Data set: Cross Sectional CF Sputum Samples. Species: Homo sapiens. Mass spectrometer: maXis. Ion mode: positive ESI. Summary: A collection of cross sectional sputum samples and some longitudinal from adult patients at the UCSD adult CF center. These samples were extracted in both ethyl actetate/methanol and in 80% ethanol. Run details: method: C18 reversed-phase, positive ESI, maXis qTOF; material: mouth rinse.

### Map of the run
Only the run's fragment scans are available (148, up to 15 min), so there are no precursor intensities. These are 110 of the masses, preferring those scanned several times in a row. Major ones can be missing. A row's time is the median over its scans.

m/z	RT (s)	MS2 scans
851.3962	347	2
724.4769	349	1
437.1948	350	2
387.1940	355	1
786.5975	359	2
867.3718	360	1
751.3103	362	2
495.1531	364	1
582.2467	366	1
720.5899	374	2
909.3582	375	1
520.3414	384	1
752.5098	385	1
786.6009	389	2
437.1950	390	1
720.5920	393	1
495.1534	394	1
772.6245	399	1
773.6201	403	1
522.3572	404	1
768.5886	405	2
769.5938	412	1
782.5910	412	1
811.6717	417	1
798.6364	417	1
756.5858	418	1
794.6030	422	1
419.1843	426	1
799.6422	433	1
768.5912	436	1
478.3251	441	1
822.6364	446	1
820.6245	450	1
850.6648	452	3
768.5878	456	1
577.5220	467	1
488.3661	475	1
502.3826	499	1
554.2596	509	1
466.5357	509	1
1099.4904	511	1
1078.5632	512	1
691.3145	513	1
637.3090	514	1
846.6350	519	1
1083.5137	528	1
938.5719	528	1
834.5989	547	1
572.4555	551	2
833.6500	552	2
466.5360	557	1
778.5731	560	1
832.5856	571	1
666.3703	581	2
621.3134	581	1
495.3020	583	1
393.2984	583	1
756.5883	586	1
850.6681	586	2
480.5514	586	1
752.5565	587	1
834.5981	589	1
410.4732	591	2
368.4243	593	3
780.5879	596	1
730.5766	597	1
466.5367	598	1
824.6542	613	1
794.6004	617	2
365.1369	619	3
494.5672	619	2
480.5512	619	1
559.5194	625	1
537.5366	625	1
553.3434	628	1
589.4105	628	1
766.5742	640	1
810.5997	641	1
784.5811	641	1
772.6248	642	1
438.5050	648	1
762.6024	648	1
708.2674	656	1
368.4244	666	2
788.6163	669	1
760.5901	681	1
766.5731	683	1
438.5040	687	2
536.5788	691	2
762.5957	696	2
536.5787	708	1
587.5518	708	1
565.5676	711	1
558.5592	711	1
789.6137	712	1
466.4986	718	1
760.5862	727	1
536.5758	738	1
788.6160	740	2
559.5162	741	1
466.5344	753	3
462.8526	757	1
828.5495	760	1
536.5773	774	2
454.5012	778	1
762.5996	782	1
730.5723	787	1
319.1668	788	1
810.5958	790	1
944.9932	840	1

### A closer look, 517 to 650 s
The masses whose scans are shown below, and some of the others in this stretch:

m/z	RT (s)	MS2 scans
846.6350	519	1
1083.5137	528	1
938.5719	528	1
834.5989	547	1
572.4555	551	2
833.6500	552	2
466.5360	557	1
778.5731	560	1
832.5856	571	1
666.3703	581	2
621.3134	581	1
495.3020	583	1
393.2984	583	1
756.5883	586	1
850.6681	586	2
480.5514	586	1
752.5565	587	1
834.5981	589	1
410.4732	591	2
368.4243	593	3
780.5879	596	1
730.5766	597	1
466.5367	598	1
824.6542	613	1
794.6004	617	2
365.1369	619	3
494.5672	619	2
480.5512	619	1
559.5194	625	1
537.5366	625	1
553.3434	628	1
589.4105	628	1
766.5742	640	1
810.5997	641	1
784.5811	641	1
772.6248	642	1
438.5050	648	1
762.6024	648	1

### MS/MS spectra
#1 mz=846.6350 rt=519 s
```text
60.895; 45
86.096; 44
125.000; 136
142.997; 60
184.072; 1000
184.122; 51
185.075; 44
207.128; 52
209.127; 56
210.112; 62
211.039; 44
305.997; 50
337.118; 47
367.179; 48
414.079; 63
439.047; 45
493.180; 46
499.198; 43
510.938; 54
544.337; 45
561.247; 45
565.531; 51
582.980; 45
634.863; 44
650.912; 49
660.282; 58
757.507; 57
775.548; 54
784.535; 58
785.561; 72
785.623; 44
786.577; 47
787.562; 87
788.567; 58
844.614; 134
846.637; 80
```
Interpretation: A weak lead: PC O-42:7, C50H88NO7P, [M+H]+. (p = 0.57)

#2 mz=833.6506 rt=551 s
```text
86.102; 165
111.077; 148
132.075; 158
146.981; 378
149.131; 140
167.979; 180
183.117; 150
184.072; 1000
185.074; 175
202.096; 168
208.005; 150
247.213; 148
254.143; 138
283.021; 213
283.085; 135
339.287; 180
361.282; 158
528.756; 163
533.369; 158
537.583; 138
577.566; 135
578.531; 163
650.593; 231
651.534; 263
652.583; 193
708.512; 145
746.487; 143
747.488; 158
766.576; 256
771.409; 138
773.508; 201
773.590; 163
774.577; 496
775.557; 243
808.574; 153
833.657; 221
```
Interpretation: Fragments: 774.577 C46H81NO6P+, 578.531 C40H68NO+, 533.369 C27H54N2O6P+, 339.287 C21H39O3+. Ion formula probably C49H90N2O6P+.

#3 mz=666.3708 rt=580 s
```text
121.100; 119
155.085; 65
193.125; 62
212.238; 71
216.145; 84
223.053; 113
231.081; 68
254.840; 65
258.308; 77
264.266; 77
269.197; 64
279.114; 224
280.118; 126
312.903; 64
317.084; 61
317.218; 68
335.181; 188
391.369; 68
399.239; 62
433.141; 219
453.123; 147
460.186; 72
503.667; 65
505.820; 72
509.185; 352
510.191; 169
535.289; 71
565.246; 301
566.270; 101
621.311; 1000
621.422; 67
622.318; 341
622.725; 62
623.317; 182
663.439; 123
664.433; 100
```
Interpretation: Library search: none. Formula: undetermined. Mass differences fit C2H7N to 621.311. By mass alone: 155.085 C12H11+.

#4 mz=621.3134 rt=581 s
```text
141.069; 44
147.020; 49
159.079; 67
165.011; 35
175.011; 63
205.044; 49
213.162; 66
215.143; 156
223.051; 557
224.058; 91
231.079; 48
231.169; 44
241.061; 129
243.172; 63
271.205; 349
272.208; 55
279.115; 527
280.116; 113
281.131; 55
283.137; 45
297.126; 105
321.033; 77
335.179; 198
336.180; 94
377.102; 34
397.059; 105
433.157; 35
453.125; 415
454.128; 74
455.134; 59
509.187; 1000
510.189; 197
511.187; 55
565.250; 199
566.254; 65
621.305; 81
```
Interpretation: Likely formula C33H50O7P2 ([M+H]+, ion C33H51O7P2+). (p = 0.92) Likely class: Benzene and substituted derivatives.

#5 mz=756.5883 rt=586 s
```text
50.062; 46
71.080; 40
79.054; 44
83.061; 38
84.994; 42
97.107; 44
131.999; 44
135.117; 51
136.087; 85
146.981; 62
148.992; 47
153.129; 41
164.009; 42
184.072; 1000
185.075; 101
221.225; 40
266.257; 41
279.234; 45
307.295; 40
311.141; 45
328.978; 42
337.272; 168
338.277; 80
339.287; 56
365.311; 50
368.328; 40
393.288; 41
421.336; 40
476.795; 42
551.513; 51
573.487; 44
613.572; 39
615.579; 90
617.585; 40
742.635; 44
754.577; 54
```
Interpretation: Ion formula probably C43H83NO7P+. (p = 0.64)

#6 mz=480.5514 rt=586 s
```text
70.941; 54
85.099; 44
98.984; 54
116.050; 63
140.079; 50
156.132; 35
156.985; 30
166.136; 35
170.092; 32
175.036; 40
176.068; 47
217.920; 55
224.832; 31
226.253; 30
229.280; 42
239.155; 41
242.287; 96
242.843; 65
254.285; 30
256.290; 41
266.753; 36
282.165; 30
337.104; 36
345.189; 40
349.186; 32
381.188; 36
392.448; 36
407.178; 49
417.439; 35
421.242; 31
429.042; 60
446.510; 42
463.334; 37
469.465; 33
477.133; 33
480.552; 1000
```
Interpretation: Ion formula probably C33H70N+. This scan alone may not settle the call.

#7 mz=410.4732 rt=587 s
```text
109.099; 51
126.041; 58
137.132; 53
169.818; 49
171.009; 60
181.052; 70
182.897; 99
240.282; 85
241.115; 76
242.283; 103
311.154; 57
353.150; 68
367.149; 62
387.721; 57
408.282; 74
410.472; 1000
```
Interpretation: Ion formula probably C28H60N+. This scan alone may not settle the call.

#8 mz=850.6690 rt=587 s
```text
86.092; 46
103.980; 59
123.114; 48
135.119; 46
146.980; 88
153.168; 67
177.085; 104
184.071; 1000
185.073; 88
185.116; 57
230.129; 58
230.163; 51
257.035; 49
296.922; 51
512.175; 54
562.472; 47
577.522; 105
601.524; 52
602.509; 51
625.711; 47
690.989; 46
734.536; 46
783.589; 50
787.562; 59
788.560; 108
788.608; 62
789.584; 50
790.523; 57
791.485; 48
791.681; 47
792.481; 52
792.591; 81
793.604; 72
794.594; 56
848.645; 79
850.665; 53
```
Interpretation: Ion formula probably C50H93NO7P+. This scan alone may not settle the call.

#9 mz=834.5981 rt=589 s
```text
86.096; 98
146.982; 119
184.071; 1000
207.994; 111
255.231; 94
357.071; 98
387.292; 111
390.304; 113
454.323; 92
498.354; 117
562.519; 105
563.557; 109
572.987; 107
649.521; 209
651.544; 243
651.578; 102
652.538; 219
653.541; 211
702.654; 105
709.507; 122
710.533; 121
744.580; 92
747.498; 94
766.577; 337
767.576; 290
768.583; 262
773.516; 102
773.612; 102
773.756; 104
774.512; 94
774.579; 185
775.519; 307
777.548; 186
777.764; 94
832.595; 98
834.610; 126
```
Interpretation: Ion formula probably C48H85NO8P+.

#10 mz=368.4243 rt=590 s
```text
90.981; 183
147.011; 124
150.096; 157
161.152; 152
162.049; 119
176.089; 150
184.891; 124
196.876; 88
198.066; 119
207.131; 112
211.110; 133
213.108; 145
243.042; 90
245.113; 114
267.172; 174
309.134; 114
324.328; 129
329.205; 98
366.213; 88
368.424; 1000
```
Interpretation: Ion formula probably C25H54N+. This scan alone may not settle the call. Some main peaks are unassigned, so the spectrum may be mixed.

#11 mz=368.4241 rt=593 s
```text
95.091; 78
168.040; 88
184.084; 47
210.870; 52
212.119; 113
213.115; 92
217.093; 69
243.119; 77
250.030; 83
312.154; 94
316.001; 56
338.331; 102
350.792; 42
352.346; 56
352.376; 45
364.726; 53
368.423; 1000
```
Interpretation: Ion formula probably C25H54N+. This scan alone may not settle the call.

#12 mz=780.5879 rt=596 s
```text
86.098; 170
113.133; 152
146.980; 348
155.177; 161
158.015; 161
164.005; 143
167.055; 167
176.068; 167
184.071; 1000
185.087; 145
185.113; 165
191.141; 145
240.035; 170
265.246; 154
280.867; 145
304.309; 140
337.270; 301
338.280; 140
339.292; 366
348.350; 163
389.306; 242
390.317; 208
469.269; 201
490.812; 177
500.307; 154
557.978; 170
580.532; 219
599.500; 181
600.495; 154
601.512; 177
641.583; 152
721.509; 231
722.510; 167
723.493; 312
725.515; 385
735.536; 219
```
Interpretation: Peaks explained: 735.536 C43H76O7P+, 580.532 C36H70NO4+, 389.306 C25H41O3+. Ion formula probably C45H83NO7P+.

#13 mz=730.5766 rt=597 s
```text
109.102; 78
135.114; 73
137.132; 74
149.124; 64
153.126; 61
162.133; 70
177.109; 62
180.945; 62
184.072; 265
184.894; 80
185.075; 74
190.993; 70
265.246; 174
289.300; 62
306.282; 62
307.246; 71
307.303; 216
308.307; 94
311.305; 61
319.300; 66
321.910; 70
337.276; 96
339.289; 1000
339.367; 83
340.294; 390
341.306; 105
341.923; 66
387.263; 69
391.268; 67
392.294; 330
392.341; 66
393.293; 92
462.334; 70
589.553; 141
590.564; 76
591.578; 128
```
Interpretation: The ion is C41H81NO7P+. (p = 0.97) Likely class: Glycerophospholipids.

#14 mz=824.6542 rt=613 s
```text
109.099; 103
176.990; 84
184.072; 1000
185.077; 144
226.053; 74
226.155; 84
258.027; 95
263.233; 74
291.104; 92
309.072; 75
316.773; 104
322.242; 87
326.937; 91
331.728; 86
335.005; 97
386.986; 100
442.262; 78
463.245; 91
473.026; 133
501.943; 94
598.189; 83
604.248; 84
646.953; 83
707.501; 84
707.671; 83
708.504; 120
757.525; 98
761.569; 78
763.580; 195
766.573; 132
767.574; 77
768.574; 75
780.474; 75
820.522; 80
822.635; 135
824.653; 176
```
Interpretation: [M+H]+ of PC O-40:4, C48H90NO7P (rule-based lipid annotation). Only the total of carbons and double bonds is known.

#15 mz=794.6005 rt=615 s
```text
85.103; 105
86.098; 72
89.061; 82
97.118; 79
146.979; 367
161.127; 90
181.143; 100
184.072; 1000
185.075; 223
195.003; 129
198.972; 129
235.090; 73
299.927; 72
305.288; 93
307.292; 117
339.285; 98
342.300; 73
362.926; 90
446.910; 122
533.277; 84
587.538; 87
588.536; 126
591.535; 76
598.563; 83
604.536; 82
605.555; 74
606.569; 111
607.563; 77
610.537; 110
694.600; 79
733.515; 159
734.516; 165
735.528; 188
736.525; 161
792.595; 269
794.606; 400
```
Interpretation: Ion formula probably C46H85NO7P+. This scan alone may not settle the call.

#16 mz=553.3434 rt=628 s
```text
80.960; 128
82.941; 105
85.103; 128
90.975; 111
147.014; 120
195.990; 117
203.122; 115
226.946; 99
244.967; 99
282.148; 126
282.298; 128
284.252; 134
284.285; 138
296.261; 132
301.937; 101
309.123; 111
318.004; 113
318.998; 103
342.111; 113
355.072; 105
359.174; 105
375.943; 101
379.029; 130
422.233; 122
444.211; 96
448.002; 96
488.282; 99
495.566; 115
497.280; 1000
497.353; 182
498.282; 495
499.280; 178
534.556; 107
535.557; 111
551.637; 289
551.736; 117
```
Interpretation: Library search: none. Formula: undetermined. Mass differences fit C4H8 to 497.280.

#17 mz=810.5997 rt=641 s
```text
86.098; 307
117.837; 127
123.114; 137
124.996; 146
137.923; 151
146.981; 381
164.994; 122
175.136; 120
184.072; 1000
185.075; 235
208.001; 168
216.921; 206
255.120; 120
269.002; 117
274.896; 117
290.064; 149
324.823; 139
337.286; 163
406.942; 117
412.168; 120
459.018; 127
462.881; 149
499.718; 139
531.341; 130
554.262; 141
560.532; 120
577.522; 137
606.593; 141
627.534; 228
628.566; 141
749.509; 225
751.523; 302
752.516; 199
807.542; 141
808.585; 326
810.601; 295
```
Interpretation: Fragment formulas: 751.523 C43H76O8P+, 627.534 C41H71O4+, 86.098 C5H12N+. Likely the lipid PC 38:4 (C46H84NO8P, [M+H]+).

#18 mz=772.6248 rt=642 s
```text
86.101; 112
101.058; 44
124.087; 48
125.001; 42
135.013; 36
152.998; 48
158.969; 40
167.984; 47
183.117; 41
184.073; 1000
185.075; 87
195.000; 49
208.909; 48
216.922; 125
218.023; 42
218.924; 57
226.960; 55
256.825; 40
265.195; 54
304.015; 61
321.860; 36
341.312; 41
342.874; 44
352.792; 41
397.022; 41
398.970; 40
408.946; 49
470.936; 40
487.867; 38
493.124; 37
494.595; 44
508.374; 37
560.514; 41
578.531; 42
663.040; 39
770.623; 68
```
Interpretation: ether phosphatidylcholine; PC O-36:2; C44H86NO7P; [M+H]+.

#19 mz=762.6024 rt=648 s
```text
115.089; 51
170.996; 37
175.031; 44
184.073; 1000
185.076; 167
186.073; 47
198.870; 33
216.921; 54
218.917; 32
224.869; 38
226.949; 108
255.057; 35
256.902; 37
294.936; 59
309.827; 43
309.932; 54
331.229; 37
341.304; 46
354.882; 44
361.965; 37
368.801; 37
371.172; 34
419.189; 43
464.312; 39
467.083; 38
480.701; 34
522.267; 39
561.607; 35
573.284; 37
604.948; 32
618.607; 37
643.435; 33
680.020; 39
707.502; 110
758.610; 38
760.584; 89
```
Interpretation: [M+H]+ of PC 34:0, C42H84NO8P (rule-based lipid annotation).

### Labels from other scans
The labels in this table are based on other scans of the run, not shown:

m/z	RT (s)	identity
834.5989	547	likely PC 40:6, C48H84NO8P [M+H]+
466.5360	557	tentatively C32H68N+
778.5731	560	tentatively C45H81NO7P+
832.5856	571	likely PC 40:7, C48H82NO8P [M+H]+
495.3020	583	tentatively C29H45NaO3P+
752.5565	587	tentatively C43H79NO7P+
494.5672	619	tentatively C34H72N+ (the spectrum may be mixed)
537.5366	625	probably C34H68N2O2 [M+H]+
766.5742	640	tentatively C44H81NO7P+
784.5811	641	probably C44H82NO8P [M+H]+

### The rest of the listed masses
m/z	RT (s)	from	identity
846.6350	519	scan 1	tentatively PC O-42:7, C50H88NO7P [M+H]+
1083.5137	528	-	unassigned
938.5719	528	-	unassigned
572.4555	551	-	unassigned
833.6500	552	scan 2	tentatively C49H90N2O6P+
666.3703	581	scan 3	unassigned
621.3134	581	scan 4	probably C33H50O7P2 [M+H]+
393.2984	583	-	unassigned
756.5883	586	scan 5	tentatively C43H83NO7P+
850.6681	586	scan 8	tentatively C50H93NO7P+
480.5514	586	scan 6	tentatively C33H70N+
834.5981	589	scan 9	tentatively C48H85NO8P+
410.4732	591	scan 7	tentatively C28H60N+
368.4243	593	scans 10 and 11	tentatively C25H54N+ (the spectrum may be mixed)
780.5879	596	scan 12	tentatively C45H83NO7P+
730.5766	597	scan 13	C41H81NO7P+
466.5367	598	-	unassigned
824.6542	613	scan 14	PC O-40:4, C48H90NO7P [M+H]+
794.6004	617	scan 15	tentatively C46H85NO7P+
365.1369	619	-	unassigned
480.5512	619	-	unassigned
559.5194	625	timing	probably [M+Na]+ of the molecule that gives 537.5366 (C34H68N2O2)
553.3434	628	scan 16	unassigned
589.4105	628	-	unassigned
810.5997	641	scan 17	likely PC 38:4, C46H84NO8P [M+H]+
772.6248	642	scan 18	PC O-36:2, C44H86NO7P [M+H]+
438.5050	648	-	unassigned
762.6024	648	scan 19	PC 34:0, C42H84NO8P [M+H]+

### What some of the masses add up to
- At 625 s, 2 masses probably come from one molecule, C34H68N2O2: 537.5366 [M+H]+ and 559.5194 [M+Na]+.